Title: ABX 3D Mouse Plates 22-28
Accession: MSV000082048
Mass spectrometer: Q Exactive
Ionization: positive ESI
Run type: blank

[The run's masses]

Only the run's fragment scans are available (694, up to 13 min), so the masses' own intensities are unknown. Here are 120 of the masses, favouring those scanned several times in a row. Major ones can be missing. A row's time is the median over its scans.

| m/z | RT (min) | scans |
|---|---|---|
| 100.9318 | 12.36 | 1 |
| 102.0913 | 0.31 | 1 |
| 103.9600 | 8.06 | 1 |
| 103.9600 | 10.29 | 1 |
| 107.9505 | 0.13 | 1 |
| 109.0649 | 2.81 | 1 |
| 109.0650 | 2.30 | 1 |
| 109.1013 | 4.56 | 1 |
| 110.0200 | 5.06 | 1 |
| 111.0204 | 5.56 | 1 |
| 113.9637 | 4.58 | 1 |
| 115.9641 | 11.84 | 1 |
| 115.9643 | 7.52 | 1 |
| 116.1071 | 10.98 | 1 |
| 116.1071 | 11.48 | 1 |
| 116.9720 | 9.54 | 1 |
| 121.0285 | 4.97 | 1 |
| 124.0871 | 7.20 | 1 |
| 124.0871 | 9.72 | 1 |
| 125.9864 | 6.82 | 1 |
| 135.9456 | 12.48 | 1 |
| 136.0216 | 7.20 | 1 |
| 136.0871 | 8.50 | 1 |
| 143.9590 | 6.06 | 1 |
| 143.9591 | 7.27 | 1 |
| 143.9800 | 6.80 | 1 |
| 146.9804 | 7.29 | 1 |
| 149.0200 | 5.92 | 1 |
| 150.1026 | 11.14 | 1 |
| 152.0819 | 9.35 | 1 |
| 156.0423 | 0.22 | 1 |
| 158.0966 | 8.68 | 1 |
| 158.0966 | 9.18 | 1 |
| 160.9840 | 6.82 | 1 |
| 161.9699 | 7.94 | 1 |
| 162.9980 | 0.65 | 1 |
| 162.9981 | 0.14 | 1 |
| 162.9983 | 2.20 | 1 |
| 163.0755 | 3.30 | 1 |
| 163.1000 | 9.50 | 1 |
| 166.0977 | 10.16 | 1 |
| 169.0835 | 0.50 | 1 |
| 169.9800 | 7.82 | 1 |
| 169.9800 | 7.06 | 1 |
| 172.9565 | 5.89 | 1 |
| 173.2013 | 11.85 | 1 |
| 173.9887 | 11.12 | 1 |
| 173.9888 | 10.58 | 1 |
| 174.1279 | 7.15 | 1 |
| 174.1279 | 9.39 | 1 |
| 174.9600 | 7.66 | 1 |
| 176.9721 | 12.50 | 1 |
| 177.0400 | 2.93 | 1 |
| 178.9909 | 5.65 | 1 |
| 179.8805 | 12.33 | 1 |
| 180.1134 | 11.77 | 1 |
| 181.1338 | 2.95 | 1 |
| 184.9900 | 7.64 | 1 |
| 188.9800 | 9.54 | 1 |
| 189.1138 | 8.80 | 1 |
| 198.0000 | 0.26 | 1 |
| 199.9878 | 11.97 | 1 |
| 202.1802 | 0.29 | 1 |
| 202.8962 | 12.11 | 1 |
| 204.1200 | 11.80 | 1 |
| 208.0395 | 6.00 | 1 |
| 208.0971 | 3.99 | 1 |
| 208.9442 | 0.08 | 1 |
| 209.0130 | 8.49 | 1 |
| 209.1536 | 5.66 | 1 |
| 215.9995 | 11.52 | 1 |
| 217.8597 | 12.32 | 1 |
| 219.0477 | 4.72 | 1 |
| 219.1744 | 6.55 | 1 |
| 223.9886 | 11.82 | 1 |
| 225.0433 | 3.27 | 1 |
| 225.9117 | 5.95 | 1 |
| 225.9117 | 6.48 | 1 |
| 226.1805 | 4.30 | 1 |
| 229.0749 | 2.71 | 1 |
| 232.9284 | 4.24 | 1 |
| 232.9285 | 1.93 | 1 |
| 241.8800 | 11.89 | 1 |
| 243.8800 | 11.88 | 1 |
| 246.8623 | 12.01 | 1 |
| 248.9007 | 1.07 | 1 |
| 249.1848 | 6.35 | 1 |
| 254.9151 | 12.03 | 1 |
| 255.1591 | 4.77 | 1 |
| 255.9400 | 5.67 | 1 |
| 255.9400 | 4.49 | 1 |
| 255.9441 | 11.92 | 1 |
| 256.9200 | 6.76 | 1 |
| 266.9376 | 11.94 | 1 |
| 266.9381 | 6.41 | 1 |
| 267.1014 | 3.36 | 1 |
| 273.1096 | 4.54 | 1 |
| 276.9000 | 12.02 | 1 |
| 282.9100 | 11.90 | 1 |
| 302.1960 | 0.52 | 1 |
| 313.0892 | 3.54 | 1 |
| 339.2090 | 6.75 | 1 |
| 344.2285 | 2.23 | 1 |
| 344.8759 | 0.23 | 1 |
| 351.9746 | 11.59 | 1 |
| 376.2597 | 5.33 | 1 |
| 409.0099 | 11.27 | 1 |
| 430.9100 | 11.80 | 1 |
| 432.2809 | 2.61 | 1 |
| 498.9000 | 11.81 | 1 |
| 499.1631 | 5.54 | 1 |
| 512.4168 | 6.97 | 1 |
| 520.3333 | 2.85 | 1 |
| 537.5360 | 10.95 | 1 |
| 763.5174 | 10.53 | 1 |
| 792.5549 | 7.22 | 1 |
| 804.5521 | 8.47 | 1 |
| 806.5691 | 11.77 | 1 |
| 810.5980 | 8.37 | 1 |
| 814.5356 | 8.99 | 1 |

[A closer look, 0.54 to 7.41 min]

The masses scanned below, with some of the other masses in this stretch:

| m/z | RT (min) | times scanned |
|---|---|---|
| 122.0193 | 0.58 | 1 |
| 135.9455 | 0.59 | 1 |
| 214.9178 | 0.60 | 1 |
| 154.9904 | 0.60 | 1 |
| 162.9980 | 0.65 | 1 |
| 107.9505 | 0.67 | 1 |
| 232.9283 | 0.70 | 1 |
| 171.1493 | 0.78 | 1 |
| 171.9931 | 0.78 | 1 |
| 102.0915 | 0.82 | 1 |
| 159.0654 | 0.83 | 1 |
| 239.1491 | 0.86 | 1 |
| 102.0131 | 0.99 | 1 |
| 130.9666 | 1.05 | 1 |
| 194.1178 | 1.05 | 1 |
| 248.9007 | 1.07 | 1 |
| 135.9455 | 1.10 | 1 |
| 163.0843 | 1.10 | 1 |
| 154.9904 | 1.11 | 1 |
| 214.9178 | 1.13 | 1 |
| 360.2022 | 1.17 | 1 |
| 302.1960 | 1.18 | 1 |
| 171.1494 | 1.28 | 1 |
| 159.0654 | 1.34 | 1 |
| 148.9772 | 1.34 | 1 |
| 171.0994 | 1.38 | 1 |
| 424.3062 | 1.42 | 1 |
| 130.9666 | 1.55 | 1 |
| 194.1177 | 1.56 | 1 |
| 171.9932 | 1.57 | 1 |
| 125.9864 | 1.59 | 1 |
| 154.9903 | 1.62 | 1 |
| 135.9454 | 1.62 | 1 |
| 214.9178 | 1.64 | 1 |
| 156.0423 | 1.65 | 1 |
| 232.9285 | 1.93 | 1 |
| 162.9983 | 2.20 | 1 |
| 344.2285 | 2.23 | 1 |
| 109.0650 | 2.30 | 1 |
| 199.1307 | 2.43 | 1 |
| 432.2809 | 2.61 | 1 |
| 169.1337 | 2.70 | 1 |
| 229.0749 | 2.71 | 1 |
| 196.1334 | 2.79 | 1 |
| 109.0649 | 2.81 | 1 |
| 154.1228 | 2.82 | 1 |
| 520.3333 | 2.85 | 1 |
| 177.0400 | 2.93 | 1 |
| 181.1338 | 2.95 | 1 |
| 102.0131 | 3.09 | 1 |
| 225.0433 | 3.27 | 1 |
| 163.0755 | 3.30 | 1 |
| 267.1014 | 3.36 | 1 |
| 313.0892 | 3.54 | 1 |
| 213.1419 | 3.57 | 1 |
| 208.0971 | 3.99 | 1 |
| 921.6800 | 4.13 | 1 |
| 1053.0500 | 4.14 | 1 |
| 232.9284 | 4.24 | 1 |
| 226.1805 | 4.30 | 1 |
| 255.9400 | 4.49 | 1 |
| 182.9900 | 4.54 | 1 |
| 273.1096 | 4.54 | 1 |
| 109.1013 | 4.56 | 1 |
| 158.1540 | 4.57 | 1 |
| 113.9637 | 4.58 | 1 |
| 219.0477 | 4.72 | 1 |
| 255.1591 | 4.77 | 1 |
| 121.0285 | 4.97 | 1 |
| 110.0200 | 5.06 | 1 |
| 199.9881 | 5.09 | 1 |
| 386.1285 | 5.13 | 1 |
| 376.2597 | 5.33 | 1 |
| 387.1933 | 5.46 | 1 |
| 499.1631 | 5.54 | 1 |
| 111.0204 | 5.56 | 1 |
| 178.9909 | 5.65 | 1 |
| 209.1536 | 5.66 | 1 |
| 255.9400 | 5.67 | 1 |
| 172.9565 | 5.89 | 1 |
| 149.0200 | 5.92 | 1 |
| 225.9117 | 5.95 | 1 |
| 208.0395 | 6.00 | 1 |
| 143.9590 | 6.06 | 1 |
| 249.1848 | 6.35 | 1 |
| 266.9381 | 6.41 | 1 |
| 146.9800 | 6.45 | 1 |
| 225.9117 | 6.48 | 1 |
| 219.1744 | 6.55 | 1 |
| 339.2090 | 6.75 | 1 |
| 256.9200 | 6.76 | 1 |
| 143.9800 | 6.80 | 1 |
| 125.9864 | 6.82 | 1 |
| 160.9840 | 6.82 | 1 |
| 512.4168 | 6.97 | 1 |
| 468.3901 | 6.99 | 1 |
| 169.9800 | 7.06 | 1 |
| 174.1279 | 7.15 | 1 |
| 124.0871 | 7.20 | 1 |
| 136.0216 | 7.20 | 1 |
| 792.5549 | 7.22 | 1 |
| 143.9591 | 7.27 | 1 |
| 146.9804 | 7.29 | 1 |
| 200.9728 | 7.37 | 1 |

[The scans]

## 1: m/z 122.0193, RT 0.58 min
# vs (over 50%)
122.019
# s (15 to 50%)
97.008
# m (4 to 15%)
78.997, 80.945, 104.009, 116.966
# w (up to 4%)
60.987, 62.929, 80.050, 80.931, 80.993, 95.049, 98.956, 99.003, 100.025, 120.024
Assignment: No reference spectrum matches. No formula scored well. Neutral losses: H2O to 104.009.

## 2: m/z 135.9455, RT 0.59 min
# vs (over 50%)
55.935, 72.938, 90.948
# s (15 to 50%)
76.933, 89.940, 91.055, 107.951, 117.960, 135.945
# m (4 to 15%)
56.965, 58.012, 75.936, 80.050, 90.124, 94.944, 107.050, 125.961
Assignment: Likely inorganic or metal-containing ion.

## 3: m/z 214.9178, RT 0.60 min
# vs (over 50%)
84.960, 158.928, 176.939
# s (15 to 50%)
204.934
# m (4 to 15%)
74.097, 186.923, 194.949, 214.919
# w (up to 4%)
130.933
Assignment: Likely inorganic or metal-containing ion.

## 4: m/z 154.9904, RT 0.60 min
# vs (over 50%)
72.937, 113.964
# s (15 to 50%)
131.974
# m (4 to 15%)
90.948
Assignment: Likely inorganic or metal-containing ion.

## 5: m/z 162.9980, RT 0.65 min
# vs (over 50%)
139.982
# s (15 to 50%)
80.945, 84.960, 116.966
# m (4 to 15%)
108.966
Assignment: Likely inorganic or metal-containing ion.

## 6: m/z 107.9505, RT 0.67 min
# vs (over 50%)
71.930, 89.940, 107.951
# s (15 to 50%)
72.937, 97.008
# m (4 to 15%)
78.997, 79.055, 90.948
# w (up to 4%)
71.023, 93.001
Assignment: Likely inorganic or metal-containing ion.

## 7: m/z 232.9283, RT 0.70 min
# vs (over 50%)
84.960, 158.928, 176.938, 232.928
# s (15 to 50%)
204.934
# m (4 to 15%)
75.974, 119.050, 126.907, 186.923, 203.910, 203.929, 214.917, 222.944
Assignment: Likely inorganic or metal-containing ion.

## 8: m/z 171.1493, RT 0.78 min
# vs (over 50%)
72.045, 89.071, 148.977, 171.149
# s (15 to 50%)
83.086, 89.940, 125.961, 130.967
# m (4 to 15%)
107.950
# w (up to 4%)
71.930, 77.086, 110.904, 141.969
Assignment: Ion formula probably C9H19N2O+.

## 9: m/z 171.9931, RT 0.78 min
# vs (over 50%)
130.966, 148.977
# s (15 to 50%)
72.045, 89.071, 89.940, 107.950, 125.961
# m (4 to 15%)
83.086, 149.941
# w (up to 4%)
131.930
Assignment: Likely inorganic or metal-containing ion.

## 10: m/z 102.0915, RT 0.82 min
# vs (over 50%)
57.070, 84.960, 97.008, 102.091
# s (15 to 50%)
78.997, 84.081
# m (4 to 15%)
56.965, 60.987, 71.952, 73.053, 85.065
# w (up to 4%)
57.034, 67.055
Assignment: Composition C5H12NO+; not identified further.

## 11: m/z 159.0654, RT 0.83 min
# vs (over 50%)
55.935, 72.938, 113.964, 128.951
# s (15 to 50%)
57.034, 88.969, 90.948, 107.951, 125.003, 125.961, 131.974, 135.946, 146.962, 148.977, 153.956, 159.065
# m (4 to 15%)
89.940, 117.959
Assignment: Ion formula probably C7H11O4+. This spectrum alone may not be enough to confirm it. Much of the strong signal is not assigned to this ion.

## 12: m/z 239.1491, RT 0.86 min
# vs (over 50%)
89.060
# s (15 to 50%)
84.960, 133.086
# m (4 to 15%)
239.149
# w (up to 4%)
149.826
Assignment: Likely pentaethylene glycol, OCCOCCOCCOCCOCCO (C10H22O6, [M+H]+). Class: Organooxygen compounds.
Structure candidates for C10H22O6 [M+H]+, most likely first: pentaethylene glycol, OCCOCCOCCOCCOCCO: 80% | other: 20%

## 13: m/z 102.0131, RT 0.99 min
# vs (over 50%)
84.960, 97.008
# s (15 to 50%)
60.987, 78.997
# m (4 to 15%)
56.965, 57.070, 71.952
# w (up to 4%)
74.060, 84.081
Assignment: Likely inorganic or metal-containing ion.

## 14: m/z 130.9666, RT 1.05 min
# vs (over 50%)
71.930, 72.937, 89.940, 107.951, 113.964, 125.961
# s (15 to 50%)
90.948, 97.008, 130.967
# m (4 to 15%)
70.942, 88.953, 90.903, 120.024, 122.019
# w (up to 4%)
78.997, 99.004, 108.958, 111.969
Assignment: Likely inorganic or metal-containing ion.

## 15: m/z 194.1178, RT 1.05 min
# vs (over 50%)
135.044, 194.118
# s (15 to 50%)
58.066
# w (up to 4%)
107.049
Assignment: Assigned ions: 135.044 C8H7O2+, 58.066 C3H8N+. [M]+ of C11H16NO2; best candidate, uncertain: (4-carboxyphenyl)methyl-trimethylazanium, C[N+](C)(C)Cc1ccc(C(=O)O)cc1.
Structure candidates for C11H16NO2 [M]+, most likely first: (4-carboxyphenyl)methyl-trimethylazanium, C[N+](C)(C)Cc1ccc(C(=O)O)cc1: 58% | (3-carboxyphenyl)methyl-trimethylazanium, C[N+](C)(C)Cc1cccc(C(=O)O)c1: 6% | other: 36%

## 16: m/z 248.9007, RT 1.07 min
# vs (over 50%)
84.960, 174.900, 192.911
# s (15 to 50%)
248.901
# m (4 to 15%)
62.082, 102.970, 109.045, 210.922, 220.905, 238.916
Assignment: Likely inorganic or metal-containing ion.

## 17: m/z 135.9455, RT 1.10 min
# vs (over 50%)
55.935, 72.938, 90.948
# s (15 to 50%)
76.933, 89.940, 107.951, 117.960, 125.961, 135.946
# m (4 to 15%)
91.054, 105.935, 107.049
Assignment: Likely inorganic or metal-containing ion.

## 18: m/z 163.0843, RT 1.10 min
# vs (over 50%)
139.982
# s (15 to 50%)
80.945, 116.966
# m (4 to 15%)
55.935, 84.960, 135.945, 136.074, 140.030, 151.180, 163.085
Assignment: Likely inorganic or metal-containing ion. A better scan would help confirm this.

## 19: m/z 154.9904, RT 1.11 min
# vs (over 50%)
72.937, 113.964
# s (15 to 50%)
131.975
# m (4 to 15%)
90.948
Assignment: Likely inorganic or metal-containing ion.

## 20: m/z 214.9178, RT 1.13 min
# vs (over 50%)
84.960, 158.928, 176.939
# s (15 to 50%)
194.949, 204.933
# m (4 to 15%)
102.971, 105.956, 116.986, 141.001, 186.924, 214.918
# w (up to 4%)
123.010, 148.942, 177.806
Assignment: Likely inorganic or metal-containing ion.

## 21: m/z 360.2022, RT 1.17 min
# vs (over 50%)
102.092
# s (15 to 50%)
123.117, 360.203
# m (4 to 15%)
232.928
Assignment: Ion C17H30NO7+, likely [M+H]+ of C17H29NO7; structure open. A better scan would help confirm this.
Structure candidates for C17H29NO7 [M+H]+, most likely first: CC1(C)CC(OC(=O)CC(CC(=O)O)C(=O)O)CC(C)(C)N1CCO (in silico): 11% | other: 89%

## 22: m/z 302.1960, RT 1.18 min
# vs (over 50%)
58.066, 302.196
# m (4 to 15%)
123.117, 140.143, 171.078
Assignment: Fragment formulas: 123.117 C9H15+, 58.066 C3H8N+. Ion C15H28NO5+, likely [M+H]+ of C15H27NO5; structure open.
Structure candidates for C15H27NO5 [M+H]+, most likely first: 2-(2,2,6,6-tetramethylpiperidin-4-yl)oxyhexanedioic acid, CC1(C)CC(OC(CCCC(=O)O)C(=O)O)CC(C)(C)N1: 8% | CC1(C)CC(OC(=O)CCC(=O)OCCO)CC(C)(C)N1: 5% | other: 87%

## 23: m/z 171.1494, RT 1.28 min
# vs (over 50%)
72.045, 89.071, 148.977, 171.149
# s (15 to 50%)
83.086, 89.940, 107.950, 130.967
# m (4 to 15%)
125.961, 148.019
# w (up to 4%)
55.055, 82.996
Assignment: [M+H]+ of C9H18N2O; best candidate, uncertain: 3-Cyclohexyl-1,1-dimethylurea, CN(C)C(=O)NC1CCCCC1.

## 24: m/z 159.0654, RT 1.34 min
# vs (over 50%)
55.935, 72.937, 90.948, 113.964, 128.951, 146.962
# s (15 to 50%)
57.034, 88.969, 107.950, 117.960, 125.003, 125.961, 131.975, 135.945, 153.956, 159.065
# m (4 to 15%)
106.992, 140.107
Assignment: Ion formula probably C7H11O4+. A better scan would help confirm this. Much of the strong signal is not assigned to this ion.

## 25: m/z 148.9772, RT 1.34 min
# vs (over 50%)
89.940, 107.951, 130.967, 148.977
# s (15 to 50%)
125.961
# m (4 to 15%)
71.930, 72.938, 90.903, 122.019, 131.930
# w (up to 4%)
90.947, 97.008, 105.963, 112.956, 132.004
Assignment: Likely inorganic or metal-containing ion.

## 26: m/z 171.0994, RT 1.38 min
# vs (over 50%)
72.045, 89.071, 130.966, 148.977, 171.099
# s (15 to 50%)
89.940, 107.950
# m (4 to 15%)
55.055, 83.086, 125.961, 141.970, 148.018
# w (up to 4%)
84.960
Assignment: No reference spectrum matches. No formula scored well.

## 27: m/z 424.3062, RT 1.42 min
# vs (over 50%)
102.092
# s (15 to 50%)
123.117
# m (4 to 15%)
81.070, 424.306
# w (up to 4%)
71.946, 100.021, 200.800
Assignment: Peaks explained: 123.117 C9H15+, 102.092 C5H12NO+, 81.070 C6H9+. Ion C24H42NO5+, likely [M+H]+ of C24H41NO5; structure open.

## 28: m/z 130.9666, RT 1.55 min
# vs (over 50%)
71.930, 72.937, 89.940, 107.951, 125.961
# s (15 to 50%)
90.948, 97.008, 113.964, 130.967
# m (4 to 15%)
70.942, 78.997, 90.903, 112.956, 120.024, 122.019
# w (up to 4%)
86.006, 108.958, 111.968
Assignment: Likely inorganic or metal-containing ion.

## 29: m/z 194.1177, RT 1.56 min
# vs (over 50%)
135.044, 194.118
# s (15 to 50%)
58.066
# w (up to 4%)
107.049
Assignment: [M]+ of C11H16NO2; best candidate, uncertain: (4-carboxyphenyl)methyl-trimethylazanium, C[N+](C)(C)Cc1ccc(C(=O)O)cc1.
Structure candidates for C11H16NO2 [M]+, most likely first: (4-carboxyphenyl)methyl-trimethylazanium, C[N+](C)(C)Cc1ccc(C(=O)O)cc1: 58% | (3-carboxyphenyl)methyl-trimethylazanium, C[N+](C)(C)Cc1cccc(C(=O)O)c1: 6% | other: 36%

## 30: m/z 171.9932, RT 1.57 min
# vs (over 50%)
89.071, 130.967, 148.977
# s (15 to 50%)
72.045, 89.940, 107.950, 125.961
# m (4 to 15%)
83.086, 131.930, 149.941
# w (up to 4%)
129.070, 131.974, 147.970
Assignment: Likely inorganic or metal-containing ion.

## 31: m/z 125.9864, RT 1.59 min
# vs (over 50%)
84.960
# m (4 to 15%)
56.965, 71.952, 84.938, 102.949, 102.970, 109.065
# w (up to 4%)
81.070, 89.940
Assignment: Probably not a sample metabolite as such: calcium adduct ion, CaC3H4NO2+.

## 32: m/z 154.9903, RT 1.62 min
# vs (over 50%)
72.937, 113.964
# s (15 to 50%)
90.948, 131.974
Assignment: Likely inorganic or metal-containing ion.

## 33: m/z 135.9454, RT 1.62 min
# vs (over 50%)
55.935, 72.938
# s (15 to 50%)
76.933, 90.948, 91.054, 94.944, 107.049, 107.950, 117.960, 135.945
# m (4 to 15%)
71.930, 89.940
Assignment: Likely inorganic or metal-containing ion.

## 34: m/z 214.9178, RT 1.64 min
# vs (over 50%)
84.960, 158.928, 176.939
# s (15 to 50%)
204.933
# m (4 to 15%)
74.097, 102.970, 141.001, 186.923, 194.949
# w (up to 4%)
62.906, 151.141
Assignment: Likely inorganic or metal-containing ion.

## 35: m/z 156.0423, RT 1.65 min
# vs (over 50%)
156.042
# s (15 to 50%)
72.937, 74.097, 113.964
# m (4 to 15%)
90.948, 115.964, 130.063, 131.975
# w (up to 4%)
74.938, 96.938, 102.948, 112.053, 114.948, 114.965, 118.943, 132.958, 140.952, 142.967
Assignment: Likely inorganic or metal-containing ion. A better scan would help confirm this.

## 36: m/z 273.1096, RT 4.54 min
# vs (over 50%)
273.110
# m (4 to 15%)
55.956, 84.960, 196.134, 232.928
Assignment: Ion formula probably C14H18NaO4+. Another ion of the same compound would help confirm this.

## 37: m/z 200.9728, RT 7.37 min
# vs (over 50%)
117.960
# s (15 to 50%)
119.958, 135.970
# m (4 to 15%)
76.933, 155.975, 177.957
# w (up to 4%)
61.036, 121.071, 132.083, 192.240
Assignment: Likely inorganic or metal-containing ion.

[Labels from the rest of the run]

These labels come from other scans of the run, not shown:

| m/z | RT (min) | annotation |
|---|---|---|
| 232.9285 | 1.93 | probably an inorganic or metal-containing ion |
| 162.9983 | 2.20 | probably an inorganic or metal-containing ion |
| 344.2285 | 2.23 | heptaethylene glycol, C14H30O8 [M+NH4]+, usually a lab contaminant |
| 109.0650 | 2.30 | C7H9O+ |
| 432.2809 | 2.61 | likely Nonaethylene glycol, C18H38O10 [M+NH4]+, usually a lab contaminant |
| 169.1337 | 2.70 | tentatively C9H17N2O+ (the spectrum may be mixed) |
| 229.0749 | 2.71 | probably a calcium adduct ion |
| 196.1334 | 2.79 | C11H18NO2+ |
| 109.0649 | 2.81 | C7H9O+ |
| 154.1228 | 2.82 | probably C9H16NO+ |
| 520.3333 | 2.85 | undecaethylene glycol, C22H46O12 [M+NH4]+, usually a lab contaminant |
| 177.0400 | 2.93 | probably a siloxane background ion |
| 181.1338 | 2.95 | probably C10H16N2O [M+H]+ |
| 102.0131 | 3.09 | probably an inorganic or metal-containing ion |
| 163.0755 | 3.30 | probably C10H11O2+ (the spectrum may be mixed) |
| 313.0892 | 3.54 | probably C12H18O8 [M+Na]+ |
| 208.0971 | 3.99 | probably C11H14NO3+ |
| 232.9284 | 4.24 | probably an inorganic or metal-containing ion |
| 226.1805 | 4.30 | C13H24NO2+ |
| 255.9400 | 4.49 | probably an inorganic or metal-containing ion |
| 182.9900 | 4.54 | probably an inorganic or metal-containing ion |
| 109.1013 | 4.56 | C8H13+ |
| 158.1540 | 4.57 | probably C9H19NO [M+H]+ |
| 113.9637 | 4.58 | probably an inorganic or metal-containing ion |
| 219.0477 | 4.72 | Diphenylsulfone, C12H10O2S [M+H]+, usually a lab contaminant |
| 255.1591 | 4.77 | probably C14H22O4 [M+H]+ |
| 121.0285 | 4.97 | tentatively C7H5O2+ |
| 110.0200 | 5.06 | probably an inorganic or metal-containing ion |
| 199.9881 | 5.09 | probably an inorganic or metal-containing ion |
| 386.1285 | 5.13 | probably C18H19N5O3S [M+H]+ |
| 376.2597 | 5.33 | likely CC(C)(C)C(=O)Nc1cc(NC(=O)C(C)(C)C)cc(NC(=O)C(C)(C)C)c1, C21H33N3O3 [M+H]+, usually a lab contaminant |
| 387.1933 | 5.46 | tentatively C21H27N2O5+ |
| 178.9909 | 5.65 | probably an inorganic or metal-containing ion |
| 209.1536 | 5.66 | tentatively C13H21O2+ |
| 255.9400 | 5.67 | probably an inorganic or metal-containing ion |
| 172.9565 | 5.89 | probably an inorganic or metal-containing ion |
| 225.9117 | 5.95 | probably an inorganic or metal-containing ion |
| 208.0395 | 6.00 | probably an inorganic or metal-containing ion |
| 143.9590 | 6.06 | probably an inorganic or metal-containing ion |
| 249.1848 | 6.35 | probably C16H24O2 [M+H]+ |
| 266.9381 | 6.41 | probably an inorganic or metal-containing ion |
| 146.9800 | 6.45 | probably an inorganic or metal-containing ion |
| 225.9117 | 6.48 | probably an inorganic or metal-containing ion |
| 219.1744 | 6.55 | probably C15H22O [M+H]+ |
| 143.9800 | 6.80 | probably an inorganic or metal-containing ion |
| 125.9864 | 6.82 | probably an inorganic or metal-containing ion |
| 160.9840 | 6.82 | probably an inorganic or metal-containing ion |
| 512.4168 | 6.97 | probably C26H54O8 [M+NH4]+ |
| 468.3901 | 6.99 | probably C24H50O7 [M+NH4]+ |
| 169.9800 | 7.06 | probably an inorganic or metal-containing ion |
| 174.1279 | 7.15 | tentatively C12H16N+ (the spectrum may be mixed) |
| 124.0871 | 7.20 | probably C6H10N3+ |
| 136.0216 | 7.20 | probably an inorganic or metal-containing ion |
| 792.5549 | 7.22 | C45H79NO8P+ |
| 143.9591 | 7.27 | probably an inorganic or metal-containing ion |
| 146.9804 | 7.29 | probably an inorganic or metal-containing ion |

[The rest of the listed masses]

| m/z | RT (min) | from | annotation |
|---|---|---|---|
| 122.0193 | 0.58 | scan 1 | unknown |
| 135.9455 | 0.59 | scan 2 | probably an inorganic or metal-containing ion |
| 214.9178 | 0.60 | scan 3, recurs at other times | probably an inorganic or metal-containing ion (perhaps background, or a peak's tail) |
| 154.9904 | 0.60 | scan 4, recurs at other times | probably an inorganic or metal-containing ion (perhaps background, or a peak's tail) |
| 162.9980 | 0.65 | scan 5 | probably an inorganic or metal-containing ion |
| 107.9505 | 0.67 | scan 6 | probably an inorganic or metal-containing ion |
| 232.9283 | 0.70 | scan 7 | probably an inorganic or metal-containing ion |
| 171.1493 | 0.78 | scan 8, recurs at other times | tentatively C9H19N2O+ (perhaps background, or a peak's tail) |
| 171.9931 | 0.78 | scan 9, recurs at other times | probably an inorganic or metal-containing ion (perhaps background, or a peak's tail) |
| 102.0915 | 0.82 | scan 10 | probably C5H12NO+ |
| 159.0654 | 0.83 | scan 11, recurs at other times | tentatively C7H11O4+ (the spectrum may be mixed) (perhaps background, or a peak's tail) |
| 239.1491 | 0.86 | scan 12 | likely pentaethylene glycol, C10H22O6 [M+H]+, usually a lab contaminant |
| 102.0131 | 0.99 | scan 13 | probably an inorganic or metal-containing ion |
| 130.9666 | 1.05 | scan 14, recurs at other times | probably an inorganic or metal-containing ion (perhaps background, or a peak's tail) |
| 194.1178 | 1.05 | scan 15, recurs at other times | tentatively (4-carboxyphenyl)methyl-trimethylazanium, C11H16NO2 [M]+, usually a lab contaminant (perhaps background, or a peak's tail) |
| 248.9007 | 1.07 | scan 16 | probably an inorganic or metal-containing ion |
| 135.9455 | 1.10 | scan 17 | probably an inorganic or metal-containing ion |
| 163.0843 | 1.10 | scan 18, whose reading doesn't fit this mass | unknown |
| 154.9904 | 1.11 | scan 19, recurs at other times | probably an inorganic or metal-containing ion (perhaps background, or a peak's tail) |
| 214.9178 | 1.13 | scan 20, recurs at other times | probably an inorganic or metal-containing ion (perhaps background, or a peak's tail) |
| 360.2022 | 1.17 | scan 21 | probably C17H29NO7 [M+H]+ |
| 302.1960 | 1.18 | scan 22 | probably C15H27NO5 [M+H]+ |
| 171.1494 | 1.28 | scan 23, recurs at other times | tentatively 3-Cyclohexyl-1,1-dimethylurea, C9H18N2O [M+H]+ (perhaps background, or a peak's tail) |
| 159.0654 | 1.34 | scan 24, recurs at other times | tentatively C7H11O4+ (the spectrum may be mixed) (perhaps background, or a peak's tail) |
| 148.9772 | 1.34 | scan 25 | probably an inorganic or metal-containing ion |
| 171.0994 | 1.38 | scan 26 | unknown |
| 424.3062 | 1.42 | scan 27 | probably C24H41NO5 [M+H]+ |
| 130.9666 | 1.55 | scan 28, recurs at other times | probably an inorganic or metal-containing ion (perhaps background, or a peak's tail) |
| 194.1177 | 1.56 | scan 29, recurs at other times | tentatively (4-carboxyphenyl)methyl-trimethylazanium, C11H16NO2 [M]+, usually a lab contaminant (perhaps background, or a peak's tail) |
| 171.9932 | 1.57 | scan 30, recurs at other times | probably an inorganic or metal-containing ion (perhaps background, or a peak's tail) |
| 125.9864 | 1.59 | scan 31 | probably a calcium adduct ion |
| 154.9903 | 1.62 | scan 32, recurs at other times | probably an inorganic or metal-containing ion (perhaps background, or a peak's tail) |
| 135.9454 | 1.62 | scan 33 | probably an inorganic or metal-containing ion |
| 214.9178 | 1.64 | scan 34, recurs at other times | probably an inorganic or metal-containing ion (perhaps background, or a peak's tail) |
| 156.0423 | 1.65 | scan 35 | probably an inorganic or metal-containing ion |
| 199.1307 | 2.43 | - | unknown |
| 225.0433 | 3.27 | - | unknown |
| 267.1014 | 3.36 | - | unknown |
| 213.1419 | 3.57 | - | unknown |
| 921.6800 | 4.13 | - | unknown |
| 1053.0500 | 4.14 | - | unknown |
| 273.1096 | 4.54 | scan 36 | tentatively C14H18NaO4+ |
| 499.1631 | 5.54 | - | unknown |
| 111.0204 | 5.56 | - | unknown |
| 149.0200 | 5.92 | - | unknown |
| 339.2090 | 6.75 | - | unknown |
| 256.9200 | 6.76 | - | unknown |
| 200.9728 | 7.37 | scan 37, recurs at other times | probably an inorganic or metal-containing ion (perhaps background, or a peak's tail) |